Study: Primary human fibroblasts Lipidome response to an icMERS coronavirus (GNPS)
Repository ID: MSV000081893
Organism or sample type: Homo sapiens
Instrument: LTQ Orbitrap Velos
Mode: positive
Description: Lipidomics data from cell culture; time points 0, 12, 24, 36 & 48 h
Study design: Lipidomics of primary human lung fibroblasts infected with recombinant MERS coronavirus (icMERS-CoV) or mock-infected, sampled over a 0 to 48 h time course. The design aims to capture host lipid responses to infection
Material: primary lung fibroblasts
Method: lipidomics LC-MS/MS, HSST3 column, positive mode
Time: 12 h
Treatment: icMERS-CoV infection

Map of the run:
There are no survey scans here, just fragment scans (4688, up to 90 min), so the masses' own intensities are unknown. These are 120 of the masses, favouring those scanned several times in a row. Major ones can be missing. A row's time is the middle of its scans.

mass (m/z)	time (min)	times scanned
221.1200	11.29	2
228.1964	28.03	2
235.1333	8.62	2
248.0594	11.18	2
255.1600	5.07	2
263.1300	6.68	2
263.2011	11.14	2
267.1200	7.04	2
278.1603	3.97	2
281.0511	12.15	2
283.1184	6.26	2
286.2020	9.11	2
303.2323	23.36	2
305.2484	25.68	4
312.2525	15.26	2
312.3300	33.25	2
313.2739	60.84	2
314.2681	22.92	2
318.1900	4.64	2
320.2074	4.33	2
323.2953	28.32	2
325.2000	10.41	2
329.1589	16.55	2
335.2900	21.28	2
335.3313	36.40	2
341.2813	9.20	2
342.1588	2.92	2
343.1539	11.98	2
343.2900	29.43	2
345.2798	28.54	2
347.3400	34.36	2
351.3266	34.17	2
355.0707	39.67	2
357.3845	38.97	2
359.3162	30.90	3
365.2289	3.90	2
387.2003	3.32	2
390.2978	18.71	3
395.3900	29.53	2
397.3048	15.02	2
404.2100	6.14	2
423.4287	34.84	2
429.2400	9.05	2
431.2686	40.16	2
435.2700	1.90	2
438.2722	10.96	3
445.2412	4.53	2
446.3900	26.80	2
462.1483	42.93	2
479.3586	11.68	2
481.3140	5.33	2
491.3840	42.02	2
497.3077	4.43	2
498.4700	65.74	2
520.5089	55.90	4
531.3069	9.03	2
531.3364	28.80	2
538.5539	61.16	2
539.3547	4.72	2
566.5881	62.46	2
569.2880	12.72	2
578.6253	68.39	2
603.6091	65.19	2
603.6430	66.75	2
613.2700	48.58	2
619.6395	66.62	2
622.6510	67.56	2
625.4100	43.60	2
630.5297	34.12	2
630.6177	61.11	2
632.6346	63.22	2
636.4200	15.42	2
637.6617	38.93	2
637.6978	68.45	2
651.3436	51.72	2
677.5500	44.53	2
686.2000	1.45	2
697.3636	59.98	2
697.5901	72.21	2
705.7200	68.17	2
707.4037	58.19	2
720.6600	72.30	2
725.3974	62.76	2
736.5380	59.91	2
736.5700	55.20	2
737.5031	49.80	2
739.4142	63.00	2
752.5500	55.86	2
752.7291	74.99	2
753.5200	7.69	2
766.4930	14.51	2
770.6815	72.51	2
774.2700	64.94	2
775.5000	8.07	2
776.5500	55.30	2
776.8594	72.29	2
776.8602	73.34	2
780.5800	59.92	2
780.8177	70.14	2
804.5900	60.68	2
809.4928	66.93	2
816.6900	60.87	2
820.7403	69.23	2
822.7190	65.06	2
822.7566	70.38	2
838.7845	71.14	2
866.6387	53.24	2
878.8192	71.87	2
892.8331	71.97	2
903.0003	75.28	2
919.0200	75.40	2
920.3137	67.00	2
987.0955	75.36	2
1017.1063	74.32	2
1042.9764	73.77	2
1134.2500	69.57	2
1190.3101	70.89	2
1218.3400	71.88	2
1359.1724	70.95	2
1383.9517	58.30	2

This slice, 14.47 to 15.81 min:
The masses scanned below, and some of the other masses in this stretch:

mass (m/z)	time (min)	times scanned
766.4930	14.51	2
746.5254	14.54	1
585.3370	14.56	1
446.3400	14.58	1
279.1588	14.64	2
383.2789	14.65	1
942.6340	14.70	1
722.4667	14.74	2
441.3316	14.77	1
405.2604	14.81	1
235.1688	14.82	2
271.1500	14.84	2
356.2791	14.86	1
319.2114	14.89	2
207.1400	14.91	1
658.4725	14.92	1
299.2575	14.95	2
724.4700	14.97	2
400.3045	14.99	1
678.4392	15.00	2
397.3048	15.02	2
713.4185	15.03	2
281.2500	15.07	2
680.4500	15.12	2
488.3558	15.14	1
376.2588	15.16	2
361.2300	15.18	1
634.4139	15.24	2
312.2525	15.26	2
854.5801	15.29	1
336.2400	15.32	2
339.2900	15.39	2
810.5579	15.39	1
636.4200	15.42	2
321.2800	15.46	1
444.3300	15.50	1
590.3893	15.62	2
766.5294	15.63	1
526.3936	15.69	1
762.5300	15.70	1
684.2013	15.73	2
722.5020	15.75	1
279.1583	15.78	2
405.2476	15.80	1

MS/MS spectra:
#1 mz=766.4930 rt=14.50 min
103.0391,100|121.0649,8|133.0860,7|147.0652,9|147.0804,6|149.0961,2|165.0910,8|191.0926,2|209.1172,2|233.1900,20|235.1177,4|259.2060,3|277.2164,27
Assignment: Tentatively CCCCCCCCc1ccc(OCCOCCOCCOCCOCCOCCOCCOCCOCCOCCOCCOCC(=O)O)cc1 or a related isomer (C38H68O14, [M+NH4]+). Confidence 0.51.
Candidates for C38H68O14 [M+NH4]+, with the chance of each:
CCCCCCCCc1ccc(OCCOCCOCCOCCOCCOCCOCCOCCOCCOCCOCCOCC(=O)O)cc1 (0.20)
CC(C)(C)CC(C)(C)c1ccc(OCCOCCOCCOCCOCCOCCOCCOCCOCCOCCOCCOCC(=O)O)cc1 (in silico) (0.13)
other (0.67)
Assigned peaks:
277.2164: C18H29O2+
233.1900: C16H25O+
165.0910: C10H13O2+
147.0804: C10H11O+
147.0652: C6H11O4+
133.0860: C6H13O3+
121.0649: C8H9O+
103.0391: C4H7O3+

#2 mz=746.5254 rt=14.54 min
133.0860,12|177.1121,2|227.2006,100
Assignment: Tentatively CCCCCCCCCCCC(=O)OCCOCCOCCOCCOCCOCCOCCOCCOCCOCCOCCOCCO or a related isomer (C36H72O14, [M+NH4]+). Confidence 0.51.
Candidates for C36H72O14 [M+NH4]+, with the chance of each:
CCCCCCCCCCCC(=O)OCCOCCOCCOCCOCCOCCOCCOCCOCCOCCOCCOCCO (0.40)
other (0.60)
Assigned peaks:
227.2006: C14H27O2+
133.0860: C6H13O3+

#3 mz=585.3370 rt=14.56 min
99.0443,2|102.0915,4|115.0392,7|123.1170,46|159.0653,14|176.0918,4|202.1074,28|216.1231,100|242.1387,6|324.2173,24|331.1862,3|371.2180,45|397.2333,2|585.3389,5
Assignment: Low-mass fragments fit 123.1170 C9H15+, 115.0392 C5H7O3+.

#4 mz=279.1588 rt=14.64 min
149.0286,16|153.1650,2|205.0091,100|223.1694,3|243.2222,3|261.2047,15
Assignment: Composition C16H23O4+; not identified further. This scan alone may not settle the call. Much of the strong signal is not assigned to this ion.

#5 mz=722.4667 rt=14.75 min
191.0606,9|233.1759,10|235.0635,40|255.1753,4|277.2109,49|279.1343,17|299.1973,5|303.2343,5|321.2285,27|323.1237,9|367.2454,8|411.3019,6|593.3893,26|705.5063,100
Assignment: Composition C36H68NO13+; not identified further. This scan alone may not settle the call. Much of the strong signal is not assigned to this ion.

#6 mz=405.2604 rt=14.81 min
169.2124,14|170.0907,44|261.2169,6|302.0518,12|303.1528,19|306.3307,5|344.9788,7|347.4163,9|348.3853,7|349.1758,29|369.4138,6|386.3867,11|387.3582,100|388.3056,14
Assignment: Tentative composition C22H38NaO5+. This ion alone may not settle the call.

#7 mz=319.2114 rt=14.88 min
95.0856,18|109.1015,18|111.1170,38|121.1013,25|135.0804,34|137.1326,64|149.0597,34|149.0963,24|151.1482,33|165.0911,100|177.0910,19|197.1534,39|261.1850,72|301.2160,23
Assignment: Low-mass fragments fit 121.1013 C9H13+, 111.1170 C8H15+, 109.1015 C8H13+.

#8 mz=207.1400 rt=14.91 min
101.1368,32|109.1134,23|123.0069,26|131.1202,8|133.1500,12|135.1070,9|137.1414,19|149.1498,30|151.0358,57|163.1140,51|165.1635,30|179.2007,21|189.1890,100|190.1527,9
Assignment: Tentative composition C13H19O2+. This scan alone may not settle the call. Much of the strong signal is not assigned to this ion.

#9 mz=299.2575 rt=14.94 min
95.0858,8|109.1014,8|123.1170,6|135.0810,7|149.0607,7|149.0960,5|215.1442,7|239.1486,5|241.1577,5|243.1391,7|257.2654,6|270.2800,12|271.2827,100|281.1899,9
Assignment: Tentative composition C18H35O3+. This scan alone may not settle the call.

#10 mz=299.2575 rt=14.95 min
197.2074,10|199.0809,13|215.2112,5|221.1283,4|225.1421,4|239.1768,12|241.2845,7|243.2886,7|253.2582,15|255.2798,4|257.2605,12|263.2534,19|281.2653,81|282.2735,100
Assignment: Tentative composition C18H35O3+. This scan alone may not settle the call. Much of the strong signal is not assigned to this ion.

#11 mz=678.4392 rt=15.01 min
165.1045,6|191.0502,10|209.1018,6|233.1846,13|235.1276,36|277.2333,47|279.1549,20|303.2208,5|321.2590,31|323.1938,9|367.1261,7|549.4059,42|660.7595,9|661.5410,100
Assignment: Composition C34H64NO12+; not identified further. This scan alone may not settle the call. Much of the strong signal is not assigned to this ion.

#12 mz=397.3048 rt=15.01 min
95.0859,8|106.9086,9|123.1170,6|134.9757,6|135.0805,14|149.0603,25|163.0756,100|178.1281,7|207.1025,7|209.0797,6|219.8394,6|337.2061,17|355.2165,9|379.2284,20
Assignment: Low-mass fragments fit 123.1170 C9H15+, 95.0859 C7H11+. Ranked ion formulas (unconfirmed): C22H41N2O4+ 0.09.

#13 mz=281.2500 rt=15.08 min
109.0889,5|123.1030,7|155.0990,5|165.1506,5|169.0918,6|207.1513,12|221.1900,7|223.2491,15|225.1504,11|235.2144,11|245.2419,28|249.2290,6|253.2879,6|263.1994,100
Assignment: Tentative composition C18H33O2+. This scan alone may not settle the call. Much of the strong signal is not assigned to this ion.

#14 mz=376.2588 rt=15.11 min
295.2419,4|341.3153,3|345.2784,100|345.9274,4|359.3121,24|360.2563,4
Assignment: Tentative composition C21H34N3O3+. This scan alone may not settle the call. Much of the strong signal is not assigned to this ion.

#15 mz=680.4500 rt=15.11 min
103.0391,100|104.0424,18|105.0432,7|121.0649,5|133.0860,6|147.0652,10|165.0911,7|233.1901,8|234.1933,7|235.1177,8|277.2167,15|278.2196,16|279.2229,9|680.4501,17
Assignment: Tentative composition C34H64NO12+. The selected precursor is its M+2 isotope peak. Confidence 0.59.

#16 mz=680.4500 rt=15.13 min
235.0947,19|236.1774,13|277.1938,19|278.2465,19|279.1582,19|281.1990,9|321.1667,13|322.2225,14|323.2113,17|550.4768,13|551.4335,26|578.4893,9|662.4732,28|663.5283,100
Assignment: Tentative composition C34H64NO12+. The selected precursor is its M+2 isotope peak. Confidence 0.51.

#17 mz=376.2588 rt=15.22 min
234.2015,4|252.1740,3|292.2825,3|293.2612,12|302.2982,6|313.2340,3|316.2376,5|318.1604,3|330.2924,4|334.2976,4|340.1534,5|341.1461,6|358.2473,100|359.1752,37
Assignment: Likely CC(C)(C)C(=O)Nc1cc(NC(=O)C(C)(C)C)cc(NC(=O)C(C)(C)C)c1 (C21H33N3O3, [M+H]+). This scan alone may not settle the call. Confidence 0.70.
Candidates for C21H33N3O3 [M+H]+, with the chance of each:
CC(C)(C)C(=O)Nc1cc(NC(=O)C(C)(C)C)cc(NC(=O)C(C)(C)C)c1 (0.70)
other (0.30)
Assigned peaks:
358.2473: C21H32N3O2+
316.2376: C19H30N3O+
293.2612: C18H33N2O+

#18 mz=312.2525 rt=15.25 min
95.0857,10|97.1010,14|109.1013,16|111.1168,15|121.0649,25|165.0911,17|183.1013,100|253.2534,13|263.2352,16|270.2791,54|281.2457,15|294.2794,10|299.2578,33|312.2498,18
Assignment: Tentative composition C18H34NO3+. This scan alone may not settle the call. Confidence 0.71.
Assigned peaks:
253.2534: C17H33O+
183.1013: C10H15O3+
165.0911: C10H13O2+
121.0649: C8H9O+
111.1168: C8H15+
109.1013: C8H13+
97.1010: C7H13+
95.0857: C7H11+

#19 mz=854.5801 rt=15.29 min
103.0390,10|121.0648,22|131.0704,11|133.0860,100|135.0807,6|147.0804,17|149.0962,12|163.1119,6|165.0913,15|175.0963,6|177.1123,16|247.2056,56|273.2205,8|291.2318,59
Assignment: Tentatively CCCCCCCCCc1ccc(OCCOCCOCCOCCOCCOCCOCCOCCOCCOCCOCCOCCOCCOCCO)cc1 or a related isomer (C43H80O15, [M+NH4]+). Confidence 0.52.
Candidates for C43H80O15 [M+NH4]+, with the chance of each:
CCCCCCCCCc1ccc(OCCOCCOCCOCCOCCOCCOCCOCCOCCOCCOCCOCCOCCOCCO)cc1 (0.15)
CCC(C)CCC(CC)c1ccc(OCCOCCOCCOCCOCCOCCOCCOCCOCCOCCOCCOCCOCCOCCO)cc1 (0.04)
CCCCCCC(C)(C)c1ccc(OCCOCCOCCOCCOCCOCCOCCOCCOCCOCCOCCOCCOCCOCCO)cc1 (0.03)
other (0.78)
Assigned peaks:
291.2318: C19H31O2+
273.2205: C19H29O+
247.2056: C17H27O+
177.1123: C8H17O4+
175.0963: C8H15O4+
165.0913: C10H13O2+
163.1119: C11H15O+
149.0962: C10H13O+
147.0804: C10H11O+
135.0807: C9H11O+
133.0860: C6H13O3+
131.0704: C6H11O3+
121.0648: C8H9O+
103.0390: C4H7O3+

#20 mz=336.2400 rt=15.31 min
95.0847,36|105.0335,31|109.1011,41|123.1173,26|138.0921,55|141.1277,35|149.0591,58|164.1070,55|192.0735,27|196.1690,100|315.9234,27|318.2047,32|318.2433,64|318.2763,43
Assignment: Tentative composition C16H34NO6+. The call may need more than this one scan.

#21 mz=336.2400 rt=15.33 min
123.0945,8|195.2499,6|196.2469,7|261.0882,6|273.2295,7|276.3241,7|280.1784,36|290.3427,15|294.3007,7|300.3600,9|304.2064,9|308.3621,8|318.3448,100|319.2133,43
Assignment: Neutral losses: NH3 to 319.2133, C4H8 to 280.1784.

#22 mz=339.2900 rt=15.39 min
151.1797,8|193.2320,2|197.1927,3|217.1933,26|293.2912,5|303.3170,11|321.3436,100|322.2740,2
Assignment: Composition C21H39O3+; not identified further. This scan alone may not settle the call. Much of the strong signal is not assigned to this ion.

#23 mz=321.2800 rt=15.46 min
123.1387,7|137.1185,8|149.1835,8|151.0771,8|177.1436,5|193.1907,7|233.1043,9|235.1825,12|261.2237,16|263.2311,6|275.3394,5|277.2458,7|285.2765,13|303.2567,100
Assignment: Composition C21H37O2+; not identified further. This scan alone may not settle the call. Much of the strong signal is not assigned to this ion.

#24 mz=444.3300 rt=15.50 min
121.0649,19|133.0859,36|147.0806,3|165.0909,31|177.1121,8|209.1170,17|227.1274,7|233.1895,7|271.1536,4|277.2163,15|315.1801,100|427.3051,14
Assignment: [M+NH4]+ of C24H42O6; best candidate, uncertain: CC(C)(C)CC(C)(C)c1ccc(OCCOCCOCCOCCOCCO)cc1. Confidence 0.58. Class: Benzene and substituted derivatives.
Candidates for C24H42O6 [M+NH4]+, with the chance of each:
CC(C)(C)CC(C)(C)c1ccc(OCCOCCOCCOCCOCCO)cc1 (0.58)
CCCCCC(C)(C)c1ccc(OCCOCCOCCOCCOCCO)cc1 (0.04)
other (0.38)
Assigned peaks:
427.3051: C24H43O6+
315.1801: C16H27O6+
271.1536: C14H23O5+
233.1895: C16H25O+
227.1274: C12H19O4+
209.1170: C12H17O3+
165.0909: C10H13O2+
121.0649: C8H9O+

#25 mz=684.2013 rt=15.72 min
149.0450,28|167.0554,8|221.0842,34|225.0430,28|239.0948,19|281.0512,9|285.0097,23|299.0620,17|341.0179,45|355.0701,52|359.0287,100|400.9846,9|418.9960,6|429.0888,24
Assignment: Reads as siloxane background ion. Confidence 0.95.

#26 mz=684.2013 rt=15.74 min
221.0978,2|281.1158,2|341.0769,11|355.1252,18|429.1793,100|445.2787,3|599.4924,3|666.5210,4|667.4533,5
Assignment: Reads as siloxane background ion. This scan alone may not settle the call. Confidence 0.93.

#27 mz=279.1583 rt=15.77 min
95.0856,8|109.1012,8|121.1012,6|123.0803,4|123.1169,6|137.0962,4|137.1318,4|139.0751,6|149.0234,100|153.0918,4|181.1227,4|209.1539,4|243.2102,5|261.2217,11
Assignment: Ion C16H23O4+, likely [M+H]+ of C16H22O4; structure open. Confidence 0.96.
Candidates for C16H22O4 [M+H]+, with the chance of each:
Dibutyl phthalate, CCCCOC(=O)c1ccccc1C(=O)OCCCC (0.20)
Diisobutyl phthalate, CC(C)COC(=O)c1ccccc1C(=O)OCC(C)C (0.11)
MEHP, CCCCC(CC)COC(=O)c1ccccc1C(=O)O (0.06)
Octyl hydrogen phthalate, CCCCCCCCOC(=O)c1ccccc1C(=O)O (0.04)
other (0.59)
Assigned peaks:
149.0234: C8H5O3+
139.0751: C8H11O2+
137.0962: C9H13O+
123.1169: C9H15+
123.0803: C8H11O+
121.1012: C9H13+
109.1012: C8H13+
95.0856: C7H11+

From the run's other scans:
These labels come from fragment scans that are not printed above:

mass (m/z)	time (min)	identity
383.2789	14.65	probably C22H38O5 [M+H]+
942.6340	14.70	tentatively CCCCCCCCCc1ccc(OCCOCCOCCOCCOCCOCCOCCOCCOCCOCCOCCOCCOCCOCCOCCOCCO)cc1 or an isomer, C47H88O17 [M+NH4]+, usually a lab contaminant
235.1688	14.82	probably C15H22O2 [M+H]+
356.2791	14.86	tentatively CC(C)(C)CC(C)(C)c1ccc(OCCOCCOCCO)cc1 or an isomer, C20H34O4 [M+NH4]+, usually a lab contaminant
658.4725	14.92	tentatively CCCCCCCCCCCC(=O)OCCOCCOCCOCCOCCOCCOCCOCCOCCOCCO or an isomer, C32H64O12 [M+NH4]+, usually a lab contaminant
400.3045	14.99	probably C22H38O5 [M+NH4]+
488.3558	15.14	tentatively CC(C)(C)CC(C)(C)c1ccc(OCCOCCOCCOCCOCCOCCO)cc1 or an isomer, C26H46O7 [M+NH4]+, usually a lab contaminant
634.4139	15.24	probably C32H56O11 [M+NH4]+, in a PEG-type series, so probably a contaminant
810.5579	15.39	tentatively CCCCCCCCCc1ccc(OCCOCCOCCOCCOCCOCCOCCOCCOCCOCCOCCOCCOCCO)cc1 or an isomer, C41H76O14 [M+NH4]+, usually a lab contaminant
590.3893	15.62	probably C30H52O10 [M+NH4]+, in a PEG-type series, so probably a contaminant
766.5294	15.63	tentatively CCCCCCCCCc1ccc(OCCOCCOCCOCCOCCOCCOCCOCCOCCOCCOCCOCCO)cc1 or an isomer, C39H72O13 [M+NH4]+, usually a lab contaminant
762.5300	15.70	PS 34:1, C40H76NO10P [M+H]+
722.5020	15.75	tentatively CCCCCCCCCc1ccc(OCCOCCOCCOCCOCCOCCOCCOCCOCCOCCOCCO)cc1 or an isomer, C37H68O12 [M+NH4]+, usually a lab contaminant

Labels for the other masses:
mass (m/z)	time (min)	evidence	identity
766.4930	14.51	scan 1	tentatively CCCCCCCCc1ccc(OCCOCCOCCOCCOCCOCCOCCOCCOCCOCCOCCOCC(=O)O)cc1 or an isomer, C38H68O14 [M+NH4]+, usually a lab contaminant
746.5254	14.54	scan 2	tentatively CCCCCCCCCCCC(=O)OCCOCCOCCOCCOCCOCCOCCOCCOCCOCCOCCOCCO or an isomer, C36H72O14 [M+NH4]+, usually a lab contaminant
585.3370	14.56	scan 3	unassigned
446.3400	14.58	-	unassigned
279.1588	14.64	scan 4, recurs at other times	probably C16H23O4+ (the spectrum may be mixed) (perhaps background, or a peak's tail)
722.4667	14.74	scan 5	probably C36H68NO13+ (the spectrum may be mixed), in a PEG-type series, so probably a contaminant
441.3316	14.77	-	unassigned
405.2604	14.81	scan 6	tentatively C22H38NaO5+
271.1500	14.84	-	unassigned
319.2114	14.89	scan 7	unassigned
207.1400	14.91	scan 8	tentatively C13H19O2+ (the spectrum may be mixed)
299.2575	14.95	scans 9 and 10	tentatively C18H35O3+
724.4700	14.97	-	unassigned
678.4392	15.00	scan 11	probably C34H64NO12+ (the spectrum may be mixed), in a PEG-type series, so probably a contaminant
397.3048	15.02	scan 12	unassigned
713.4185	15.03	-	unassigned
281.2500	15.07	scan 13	tentatively C18H33O2+ (the spectrum may be mixed)
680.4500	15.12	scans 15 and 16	perhaps an isotope peak of C34H64NO12+
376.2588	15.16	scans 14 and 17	likely CC(C)(C)C(=O)Nc1cc(NC(=O)C(C)(C)C)cc(NC(=O)C(C)(C)C)c1, C21H33N3O3 [M+H]+, usually a lab contaminant
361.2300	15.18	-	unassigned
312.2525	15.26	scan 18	tentatively C18H34NO3+
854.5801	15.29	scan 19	tentatively CCCCCCCCCc1ccc(OCCOCCOCCOCCOCCOCCOCCOCCOCCOCCOCCOCCOCCOCCO)cc1 or an isomer, C43H80O15 [M+NH4]+, usually a lab contaminant
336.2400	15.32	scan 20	tentatively C16H34NO6+
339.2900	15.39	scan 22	probably C21H39O3+ (the spectrum may be mixed)
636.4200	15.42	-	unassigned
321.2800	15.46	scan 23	probably C21H37O2+ (the spectrum may be mixed)
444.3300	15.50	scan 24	tentatively CC(C)(C)CC(C)(C)c1ccc(OCCOCCOCCOCCOCCO)cc1, C24H42O6 [M+NH4]+, usually a lab contaminant
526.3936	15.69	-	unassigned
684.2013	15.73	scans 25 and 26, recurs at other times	probably a siloxane background ion (perhaps background, or a peak's tail)
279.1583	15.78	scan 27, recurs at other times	probably C16H22O4 [M+H]+ (perhaps background, or a peak's tail)
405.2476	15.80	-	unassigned